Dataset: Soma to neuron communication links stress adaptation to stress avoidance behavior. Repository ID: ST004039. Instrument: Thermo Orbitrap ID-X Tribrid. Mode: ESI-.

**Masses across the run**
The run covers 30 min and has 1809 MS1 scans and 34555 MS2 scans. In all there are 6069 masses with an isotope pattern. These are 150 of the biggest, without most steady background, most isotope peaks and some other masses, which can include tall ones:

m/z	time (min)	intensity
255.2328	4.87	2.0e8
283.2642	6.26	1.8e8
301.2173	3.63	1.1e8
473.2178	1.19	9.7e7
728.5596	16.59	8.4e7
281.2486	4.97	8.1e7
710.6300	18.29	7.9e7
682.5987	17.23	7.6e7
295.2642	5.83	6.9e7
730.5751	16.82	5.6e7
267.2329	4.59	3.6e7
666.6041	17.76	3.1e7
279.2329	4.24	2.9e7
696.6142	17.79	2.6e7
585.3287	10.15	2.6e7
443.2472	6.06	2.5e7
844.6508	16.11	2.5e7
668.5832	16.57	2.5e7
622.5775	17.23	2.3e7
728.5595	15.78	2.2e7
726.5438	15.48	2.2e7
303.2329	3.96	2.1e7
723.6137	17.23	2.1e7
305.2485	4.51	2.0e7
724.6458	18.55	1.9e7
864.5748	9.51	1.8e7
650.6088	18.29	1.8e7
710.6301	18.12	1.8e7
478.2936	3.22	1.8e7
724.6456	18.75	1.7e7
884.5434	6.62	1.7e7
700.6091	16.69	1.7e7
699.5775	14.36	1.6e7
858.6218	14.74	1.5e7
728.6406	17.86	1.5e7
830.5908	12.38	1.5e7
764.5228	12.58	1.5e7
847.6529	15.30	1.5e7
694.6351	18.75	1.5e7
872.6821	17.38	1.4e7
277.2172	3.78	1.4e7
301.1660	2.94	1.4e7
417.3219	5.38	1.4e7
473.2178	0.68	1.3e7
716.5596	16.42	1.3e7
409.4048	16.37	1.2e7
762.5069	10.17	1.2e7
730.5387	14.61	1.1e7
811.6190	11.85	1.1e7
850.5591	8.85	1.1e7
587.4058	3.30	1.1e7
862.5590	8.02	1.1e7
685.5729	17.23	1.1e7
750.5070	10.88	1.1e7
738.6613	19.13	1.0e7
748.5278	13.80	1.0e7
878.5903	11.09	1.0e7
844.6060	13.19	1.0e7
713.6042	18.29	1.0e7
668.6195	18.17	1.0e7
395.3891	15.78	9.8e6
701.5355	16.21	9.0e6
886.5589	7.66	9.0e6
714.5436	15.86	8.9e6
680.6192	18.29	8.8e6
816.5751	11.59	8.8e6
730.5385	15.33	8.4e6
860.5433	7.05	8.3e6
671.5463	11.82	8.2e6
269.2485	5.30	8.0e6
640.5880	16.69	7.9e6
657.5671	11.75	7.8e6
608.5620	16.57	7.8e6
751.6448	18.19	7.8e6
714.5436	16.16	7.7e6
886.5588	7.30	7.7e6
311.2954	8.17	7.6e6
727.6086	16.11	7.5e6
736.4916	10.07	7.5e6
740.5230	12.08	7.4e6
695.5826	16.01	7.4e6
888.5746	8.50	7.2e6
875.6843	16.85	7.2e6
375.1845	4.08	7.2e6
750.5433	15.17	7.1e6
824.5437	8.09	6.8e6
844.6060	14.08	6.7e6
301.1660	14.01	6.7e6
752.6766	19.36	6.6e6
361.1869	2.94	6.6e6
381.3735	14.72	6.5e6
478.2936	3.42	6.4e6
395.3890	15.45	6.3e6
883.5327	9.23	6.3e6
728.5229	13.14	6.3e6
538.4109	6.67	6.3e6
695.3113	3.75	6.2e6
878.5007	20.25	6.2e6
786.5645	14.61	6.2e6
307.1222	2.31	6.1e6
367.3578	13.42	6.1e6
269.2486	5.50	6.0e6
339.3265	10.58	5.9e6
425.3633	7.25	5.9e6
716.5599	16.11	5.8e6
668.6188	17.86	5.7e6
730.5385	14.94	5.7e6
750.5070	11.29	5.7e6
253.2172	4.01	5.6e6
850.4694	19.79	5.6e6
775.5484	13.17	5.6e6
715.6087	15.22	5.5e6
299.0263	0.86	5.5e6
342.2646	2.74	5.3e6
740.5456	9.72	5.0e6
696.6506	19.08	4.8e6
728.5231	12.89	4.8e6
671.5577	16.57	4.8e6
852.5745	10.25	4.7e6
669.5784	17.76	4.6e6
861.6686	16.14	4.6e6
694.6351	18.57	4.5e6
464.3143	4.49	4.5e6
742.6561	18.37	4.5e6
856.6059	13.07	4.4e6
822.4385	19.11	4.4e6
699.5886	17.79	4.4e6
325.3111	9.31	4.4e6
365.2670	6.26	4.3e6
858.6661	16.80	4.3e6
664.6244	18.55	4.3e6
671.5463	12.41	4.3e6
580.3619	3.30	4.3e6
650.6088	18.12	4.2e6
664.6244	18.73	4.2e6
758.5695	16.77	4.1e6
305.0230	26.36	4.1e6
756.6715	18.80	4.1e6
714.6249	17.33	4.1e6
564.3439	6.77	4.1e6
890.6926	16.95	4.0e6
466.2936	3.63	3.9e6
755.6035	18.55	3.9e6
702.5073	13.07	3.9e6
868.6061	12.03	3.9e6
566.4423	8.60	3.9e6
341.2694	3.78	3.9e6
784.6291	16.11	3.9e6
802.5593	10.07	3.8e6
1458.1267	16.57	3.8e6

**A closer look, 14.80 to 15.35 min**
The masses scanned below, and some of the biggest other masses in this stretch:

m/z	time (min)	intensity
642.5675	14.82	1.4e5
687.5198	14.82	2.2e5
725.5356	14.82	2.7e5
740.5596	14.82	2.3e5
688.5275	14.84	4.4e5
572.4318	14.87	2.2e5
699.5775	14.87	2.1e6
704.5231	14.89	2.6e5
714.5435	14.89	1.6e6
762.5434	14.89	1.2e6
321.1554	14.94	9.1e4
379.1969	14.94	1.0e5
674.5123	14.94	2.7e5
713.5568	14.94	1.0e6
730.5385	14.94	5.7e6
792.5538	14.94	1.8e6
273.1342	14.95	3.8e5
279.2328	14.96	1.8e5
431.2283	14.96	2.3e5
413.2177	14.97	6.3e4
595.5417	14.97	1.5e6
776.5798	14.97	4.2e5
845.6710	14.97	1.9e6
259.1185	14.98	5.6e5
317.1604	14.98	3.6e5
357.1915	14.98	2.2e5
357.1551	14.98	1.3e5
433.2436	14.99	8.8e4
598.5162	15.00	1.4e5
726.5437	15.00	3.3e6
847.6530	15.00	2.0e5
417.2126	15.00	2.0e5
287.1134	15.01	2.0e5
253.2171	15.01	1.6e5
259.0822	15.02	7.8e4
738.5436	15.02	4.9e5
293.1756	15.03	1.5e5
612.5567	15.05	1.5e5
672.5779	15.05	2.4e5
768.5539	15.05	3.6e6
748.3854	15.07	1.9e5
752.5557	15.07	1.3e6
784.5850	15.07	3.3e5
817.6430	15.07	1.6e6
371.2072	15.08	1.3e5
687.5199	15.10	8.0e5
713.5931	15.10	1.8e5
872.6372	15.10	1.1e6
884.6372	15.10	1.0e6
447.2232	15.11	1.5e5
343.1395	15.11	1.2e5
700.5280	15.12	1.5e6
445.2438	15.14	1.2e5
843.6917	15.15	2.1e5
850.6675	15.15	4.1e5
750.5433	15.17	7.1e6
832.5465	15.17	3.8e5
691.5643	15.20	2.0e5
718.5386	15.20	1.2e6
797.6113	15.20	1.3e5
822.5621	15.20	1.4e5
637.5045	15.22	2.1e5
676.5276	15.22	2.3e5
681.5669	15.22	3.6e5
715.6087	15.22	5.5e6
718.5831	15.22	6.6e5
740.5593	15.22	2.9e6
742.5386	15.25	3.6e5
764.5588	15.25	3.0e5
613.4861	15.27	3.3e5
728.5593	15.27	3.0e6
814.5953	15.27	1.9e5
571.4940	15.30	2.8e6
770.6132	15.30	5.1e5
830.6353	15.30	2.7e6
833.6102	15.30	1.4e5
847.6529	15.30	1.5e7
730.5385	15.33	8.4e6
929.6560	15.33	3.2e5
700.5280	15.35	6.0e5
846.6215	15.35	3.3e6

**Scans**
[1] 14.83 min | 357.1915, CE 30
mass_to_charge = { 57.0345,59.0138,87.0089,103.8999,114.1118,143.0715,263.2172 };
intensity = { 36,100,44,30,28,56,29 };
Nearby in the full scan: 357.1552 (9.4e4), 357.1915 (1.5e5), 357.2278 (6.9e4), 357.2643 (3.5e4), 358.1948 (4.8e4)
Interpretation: The ion is C18H29O7-. Estimated probability 0.99.

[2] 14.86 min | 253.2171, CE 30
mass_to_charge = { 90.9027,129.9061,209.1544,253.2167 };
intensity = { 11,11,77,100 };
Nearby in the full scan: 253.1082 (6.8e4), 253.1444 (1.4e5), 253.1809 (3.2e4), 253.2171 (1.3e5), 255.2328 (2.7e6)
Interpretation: The ion is C16H29O2-. Possibly formed in the source. Estimated probability 0.99.

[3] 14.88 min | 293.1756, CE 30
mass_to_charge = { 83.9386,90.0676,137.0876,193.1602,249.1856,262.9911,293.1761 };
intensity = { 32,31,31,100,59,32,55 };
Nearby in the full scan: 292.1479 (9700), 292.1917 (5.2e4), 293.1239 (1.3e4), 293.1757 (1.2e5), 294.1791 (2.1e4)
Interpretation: The ion is C17H25O4-. Estimated probability 0.94.

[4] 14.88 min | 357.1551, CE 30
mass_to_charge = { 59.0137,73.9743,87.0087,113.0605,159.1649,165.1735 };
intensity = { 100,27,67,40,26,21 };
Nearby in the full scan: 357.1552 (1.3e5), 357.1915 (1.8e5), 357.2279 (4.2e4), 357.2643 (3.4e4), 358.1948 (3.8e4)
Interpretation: The ion is C17H25O8-. Estimated probability 0.97.

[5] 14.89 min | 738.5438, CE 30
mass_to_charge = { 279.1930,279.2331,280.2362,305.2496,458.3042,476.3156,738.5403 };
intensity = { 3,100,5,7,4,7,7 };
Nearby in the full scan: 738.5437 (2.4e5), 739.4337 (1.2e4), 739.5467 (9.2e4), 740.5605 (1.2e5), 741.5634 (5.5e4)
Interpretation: Ion formula probably C42H77NO7P-.

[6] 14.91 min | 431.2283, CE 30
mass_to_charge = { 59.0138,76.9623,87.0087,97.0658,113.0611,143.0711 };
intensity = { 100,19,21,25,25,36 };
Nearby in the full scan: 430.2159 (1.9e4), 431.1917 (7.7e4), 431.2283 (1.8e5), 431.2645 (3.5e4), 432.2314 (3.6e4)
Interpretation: Ion formula probably C21H35O9-. Estimated probability 0.85.

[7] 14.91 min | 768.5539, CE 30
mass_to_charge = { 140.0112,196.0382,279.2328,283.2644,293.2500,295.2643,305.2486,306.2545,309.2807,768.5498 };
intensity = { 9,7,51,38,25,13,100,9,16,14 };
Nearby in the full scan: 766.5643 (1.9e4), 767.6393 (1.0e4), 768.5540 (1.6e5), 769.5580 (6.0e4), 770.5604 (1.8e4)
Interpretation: Fragments are those of a phosphatidylethanolamine. Mass fits PE 38:3, C43H80NO8P, as [M-H]-. Sum composition; the individual chains are not resolved.

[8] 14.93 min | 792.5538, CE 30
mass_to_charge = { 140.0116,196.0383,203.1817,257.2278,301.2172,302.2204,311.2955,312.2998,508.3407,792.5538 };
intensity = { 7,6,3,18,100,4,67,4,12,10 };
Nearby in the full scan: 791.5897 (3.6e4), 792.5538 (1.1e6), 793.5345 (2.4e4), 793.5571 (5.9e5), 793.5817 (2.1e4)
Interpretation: PE 20:0_20:5, C45H80NO8P, [M-H]-; phosphatidylethanolamine by its class-specific fragments.

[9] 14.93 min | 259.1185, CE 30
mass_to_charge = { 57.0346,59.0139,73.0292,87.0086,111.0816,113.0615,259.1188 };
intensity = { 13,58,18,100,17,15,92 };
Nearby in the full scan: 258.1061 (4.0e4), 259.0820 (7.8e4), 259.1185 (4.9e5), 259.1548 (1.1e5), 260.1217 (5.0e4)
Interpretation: The ion is C12H19O6-. Estimated probability 1.00.

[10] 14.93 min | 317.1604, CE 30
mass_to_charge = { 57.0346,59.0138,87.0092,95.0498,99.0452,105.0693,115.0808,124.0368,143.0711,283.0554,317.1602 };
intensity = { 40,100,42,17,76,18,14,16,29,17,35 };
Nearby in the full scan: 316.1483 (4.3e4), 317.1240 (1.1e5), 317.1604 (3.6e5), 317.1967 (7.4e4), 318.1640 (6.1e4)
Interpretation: The ion is C15H25O7-. Estimated probability 0.92.

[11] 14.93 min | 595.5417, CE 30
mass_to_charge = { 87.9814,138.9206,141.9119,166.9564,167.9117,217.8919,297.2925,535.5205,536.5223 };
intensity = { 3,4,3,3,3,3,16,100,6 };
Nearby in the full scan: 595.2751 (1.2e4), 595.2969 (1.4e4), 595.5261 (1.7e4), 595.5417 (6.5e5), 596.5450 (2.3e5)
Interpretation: Ion C36H71N2O4-, likely [M+CH3COO]- of C34H68N2O2; structure open. Estimated probability 0.92.
Structure candidates for C34H68N2O2 [M+CH3COO]-, most likely first:
- N-[2-(hexadecanoylamino)ethyl]hexadecanamide, CCCCCCCCCCCCCCCC(=O)NCCNC(=O)CCCCCCCCCCCCCCC 18%
- N-[1-(hexadecanoylamino)ethyl]hexadecanamide, CCCCCCCCCCCCCCCC(=O)NC(C)NC(=O)CCCCCCCCCCCCCCC 5%
- other 77%

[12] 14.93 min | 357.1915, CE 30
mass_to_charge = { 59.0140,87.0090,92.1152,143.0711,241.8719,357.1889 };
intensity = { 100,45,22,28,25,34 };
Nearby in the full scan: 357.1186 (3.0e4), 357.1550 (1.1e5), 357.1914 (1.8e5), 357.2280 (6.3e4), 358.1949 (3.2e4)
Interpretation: The ion is C18H29O7-. Estimated probability 0.94.

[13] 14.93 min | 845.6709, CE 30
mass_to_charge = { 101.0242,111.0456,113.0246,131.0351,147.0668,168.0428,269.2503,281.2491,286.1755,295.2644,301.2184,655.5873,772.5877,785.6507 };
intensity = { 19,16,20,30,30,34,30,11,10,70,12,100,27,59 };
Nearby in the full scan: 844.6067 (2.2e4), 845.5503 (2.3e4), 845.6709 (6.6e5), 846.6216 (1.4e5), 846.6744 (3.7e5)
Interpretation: Level 3: SM 41:1;O2 | C46H93N2O6P | [M+HCOO]-.

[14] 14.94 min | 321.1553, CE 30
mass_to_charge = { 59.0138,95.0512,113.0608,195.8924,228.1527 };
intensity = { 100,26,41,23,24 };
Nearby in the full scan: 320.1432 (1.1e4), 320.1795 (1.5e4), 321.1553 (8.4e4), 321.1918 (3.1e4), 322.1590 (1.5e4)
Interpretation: Ion formula probably C14H25O8-. Estimated probability 0.64.

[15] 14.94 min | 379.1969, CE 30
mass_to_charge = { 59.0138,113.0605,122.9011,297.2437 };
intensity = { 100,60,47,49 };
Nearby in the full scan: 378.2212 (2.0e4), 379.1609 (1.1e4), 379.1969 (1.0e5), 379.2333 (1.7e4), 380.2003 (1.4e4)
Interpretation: Ion formula probably C17H31O9-. Estimated probability 0.76.

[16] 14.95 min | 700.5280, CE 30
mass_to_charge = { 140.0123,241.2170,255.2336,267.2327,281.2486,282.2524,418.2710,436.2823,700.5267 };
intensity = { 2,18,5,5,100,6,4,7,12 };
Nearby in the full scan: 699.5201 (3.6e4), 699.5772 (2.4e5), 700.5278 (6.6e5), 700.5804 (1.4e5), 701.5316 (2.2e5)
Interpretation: Ion C39H75NO7P-, likely [M-H]- of C39H76NO7P; structure open. Estimated probability 1.00.

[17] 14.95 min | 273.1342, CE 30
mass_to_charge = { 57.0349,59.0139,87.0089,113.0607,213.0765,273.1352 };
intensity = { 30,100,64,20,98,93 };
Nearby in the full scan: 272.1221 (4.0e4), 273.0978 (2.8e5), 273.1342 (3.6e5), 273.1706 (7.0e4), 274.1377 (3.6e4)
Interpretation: The ion is C13H21O6-. Estimated probability 1.00.

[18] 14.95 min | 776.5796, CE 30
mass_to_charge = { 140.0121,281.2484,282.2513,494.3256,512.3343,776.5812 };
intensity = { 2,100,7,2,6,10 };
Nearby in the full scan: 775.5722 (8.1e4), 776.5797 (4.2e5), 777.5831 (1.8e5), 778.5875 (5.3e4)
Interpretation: Ion C42H83NO9P-, likely [M-H]- of C42H84NO9P; structure open. Estimated probability 0.75.

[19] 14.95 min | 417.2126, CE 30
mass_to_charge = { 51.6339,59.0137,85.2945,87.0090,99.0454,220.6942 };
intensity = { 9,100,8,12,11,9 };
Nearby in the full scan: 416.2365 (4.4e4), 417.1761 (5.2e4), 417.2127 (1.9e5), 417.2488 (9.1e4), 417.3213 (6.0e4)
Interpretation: The ion is C20H33O9-. Estimated probability 0.92. The spectrum may be mixed.

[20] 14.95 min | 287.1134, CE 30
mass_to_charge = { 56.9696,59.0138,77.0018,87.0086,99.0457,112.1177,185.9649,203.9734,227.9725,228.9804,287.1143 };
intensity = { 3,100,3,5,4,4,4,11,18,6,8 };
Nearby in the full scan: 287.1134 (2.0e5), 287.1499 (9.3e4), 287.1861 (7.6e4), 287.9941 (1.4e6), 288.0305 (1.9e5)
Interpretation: Ion formula probably C13H19O7-. Estimated probability 0.56. The spectrum may be mixed.

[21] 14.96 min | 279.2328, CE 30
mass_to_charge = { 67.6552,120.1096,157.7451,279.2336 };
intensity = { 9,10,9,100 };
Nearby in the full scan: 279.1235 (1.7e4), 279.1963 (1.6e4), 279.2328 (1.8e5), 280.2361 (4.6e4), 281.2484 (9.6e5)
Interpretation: The ion is C18H31O2-. Possibly formed in the source.

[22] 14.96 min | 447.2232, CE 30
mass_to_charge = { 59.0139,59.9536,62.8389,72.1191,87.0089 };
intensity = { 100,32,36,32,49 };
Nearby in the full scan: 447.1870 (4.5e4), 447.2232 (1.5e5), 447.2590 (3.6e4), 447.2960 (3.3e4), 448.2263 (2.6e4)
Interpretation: Ion formula probably C21H35O10-. Estimated probability 0.89.

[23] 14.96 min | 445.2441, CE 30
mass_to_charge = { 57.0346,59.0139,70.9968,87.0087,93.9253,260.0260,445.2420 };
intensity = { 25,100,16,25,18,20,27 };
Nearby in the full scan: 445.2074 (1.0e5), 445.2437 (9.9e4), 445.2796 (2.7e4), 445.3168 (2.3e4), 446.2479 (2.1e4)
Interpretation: Ion formula probably C22H37O9-. A better scan would help confirm this. Estimated probability 0.71. The spectrum may be mixed.

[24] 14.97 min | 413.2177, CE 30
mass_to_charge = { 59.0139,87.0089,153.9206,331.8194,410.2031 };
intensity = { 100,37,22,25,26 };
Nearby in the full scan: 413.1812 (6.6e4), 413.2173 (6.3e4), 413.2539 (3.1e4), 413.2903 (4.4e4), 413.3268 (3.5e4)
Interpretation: Ion formula probably C21H33O8-. Estimated probability 0.90. The spectrum may be mixed.

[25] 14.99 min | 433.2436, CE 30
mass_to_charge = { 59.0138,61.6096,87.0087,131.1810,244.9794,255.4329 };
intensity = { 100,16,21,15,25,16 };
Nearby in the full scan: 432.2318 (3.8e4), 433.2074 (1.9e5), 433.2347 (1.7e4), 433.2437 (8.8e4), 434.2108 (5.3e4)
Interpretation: Ion formula probably C21H37O9-. A better scan would help confirm this. Estimated probability 0.83. The spectrum may be mixed.

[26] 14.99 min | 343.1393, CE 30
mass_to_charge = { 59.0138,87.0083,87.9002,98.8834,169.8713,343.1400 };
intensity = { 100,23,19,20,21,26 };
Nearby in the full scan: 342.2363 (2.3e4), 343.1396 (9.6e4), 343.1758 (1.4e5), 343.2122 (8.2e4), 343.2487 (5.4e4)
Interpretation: Ion formula probably C16H23O8-. Estimated probability 0.82. The spectrum may be mixed.

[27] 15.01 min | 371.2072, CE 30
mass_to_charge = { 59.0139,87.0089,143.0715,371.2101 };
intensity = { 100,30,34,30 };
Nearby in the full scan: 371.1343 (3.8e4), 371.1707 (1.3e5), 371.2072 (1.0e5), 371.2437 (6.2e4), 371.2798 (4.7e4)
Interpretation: The ion is C19H31O7-. Estimated probability 0.96.

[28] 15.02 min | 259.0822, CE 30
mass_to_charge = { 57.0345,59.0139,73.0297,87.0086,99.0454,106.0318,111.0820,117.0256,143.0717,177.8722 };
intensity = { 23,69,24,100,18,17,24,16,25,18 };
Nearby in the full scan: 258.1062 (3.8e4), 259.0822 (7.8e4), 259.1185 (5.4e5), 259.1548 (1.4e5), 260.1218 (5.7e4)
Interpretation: The ion is C11H15O7-. Estimated probability 0.99.

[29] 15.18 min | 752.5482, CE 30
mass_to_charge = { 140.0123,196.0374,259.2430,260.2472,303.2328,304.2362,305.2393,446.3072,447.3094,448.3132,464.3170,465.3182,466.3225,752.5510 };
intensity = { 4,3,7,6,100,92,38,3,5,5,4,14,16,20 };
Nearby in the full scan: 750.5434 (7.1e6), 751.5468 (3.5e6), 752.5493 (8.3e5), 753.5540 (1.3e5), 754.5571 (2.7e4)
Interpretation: Ion formula probably C43H77NO7P-. What was isolated is the M+2 isotope of that ion.

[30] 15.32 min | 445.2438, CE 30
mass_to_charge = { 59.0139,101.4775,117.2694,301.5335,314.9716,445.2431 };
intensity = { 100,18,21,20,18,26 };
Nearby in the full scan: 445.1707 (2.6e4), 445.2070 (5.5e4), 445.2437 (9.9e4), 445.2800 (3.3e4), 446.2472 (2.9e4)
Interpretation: Ion formula probably C22H37O9-. A better scan would help confirm this. Estimated probability 0.89. The spectrum may be mixed.

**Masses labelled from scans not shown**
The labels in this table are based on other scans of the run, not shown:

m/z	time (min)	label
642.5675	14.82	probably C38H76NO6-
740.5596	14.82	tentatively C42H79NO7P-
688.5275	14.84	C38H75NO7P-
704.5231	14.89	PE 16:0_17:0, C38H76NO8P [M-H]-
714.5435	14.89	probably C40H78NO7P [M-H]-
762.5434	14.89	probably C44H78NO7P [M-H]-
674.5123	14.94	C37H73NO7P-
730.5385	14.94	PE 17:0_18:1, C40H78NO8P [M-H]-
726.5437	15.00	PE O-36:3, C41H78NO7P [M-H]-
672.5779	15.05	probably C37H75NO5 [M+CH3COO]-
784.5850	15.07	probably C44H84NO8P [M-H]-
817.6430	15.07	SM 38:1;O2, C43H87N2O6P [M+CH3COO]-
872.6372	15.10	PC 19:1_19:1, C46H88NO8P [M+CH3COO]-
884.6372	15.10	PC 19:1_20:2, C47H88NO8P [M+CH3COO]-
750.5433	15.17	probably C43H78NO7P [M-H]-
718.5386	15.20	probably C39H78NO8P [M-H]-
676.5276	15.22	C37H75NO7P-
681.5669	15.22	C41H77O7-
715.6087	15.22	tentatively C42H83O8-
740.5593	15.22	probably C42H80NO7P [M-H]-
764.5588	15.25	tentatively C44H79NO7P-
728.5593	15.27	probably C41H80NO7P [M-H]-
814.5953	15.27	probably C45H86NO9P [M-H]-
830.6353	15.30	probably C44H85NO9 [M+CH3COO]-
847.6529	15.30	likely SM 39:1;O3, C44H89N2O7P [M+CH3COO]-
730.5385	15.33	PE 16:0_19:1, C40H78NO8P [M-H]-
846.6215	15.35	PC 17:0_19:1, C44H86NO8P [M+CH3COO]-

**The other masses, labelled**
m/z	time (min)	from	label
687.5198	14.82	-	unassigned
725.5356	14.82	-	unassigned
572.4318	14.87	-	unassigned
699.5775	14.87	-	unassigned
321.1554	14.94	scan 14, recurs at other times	tentatively C14H25O8- (perhaps background, or a peak's tail)
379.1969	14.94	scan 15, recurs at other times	tentatively C17H31O9- (perhaps background, or a peak's tail)
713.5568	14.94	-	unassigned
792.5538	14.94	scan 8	PE 20:0_20:5, C45H80NO8P [M-H]-
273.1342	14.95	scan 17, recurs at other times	C13H21O6- (perhaps background, or a peak's tail)
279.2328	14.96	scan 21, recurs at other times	probably C18H31O2- (perhaps background, or a peak's tail)
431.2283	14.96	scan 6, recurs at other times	tentatively C21H35O9- (perhaps background, or a peak's tail)
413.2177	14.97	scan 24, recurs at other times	tentatively C21H33O8- (the spectrum may be mixed) (perhaps background, or a peak's tail)
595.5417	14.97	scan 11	probably C34H68N2O2 [M+CH3COO]-
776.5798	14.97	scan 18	probably C42H84NO9P [M-H]-
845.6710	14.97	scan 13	SM 41:1;O2, C46H93N2O6P [M+HCOO]-
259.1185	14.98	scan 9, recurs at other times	C12H19O6- (perhaps background, or a peak's tail)
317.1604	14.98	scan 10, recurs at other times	C15H25O7- (perhaps background, or a peak's tail)
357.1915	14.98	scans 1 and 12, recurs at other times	C18H29O7- (perhaps background, or a peak's tail)
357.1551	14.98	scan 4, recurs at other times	C17H25O8- (perhaps background, or a peak's tail)
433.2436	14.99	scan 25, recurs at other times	tentatively C21H37O9- (the spectrum may be mixed) (perhaps background, or a peak's tail)
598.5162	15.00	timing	probably [M+NO3]- of the molecule that gives 595.5417 (C34H68N2O2)
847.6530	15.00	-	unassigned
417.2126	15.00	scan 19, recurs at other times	C20H33O9- (the spectrum may be mixed) (perhaps background, or a peak's tail)
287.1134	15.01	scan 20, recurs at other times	tentatively C13H19O7- (the spectrum may be mixed) (perhaps background, or a peak's tail)
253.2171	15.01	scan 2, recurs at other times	C16H29O2- (perhaps background, or a peak's tail)
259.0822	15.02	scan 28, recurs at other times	C11H15O7- (perhaps background, or a peak's tail)
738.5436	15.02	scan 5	tentatively C42H77NO7P-
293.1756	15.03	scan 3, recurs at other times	C17H25O4- (perhaps background, or a peak's tail)
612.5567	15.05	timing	probably [M-H]- of the molecule that gives 672.5779 (C37H75NO5)
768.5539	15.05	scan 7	PE 38:3, C43H80NO8P [M-H]-
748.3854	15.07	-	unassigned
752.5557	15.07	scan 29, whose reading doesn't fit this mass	unassigned
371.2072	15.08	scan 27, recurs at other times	C19H31O7- (perhaps background, or a peak's tail)
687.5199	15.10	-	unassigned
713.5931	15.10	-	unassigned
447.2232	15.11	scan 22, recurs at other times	tentatively C21H35O10- (perhaps background, or a peak's tail)
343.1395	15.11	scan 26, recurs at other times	tentatively C16H23O8- (the spectrum may be mixed) (perhaps background, or a peak's tail)
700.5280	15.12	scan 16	probably C39H76NO7P [M-H]-
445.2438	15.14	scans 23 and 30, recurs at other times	tentatively C22H37O9- (the spectrum may be mixed) (perhaps background, or a peak's tail)
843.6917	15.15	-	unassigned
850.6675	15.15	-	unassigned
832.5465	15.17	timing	probably [M-H+CH3COONa]- of the molecule that gives 750.5433 (C43H78NO7P)
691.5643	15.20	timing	probably [M+Cl]- of the molecule that gives 715.6087 (tentatively C40H80O6)
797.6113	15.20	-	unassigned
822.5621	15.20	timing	probably [M-H+CH3COONa]- of the molecule that gives 740.5593 (C42H80NO7P)
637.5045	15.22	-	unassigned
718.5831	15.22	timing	probably [M+NO3]- of the molecule that gives 715.6087 (tentatively C40H80O6)
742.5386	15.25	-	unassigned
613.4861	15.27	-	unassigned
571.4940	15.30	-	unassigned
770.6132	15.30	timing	probably [M-H]- of the molecule that gives 830.6353 (C44H85NO9)
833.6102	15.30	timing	probably [M+NO3]- of the molecule that gives 830.6353 (C44H85NO9)
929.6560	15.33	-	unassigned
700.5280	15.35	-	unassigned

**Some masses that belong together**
- At 14.97 min, 2 masses probably come from one molecule, C34H68N2O2: 595.5417 [M+CH3COO]- and 598.5162 [M+NO3]-.
- At 15.05 min, 2 masses probably come from one molecule, C37H75NO5: 672.5779 [M+CH3COO]- and 612.5567 [M-H]-.
- At 15.17 min, 2 masses probably come from one molecule, C43H78NO7P: 750.5433 [M-H]- and 832.5465 [M-H+CH3COONa]-.
- At 15.22 min, 2 masses probably come from one molecule, C42H80NO7P: 740.5593 [M-H]- and 822.5621 [M-H+CH3COONa]-.
- At 15.22 min, 3 masses probably come from one molecule, C40H80O6: 715.6087 [M+CH3COO]-, 691.5643 [M+Cl]- and 718.5831 [M+NO3]-.
- At 15.30 min, 3 masses probably come from one molecule, C44H85NO9: 830.6353 [M+CH3COO]-, 770.6132 [M-H]- and 833.6102 [M+NO3]-.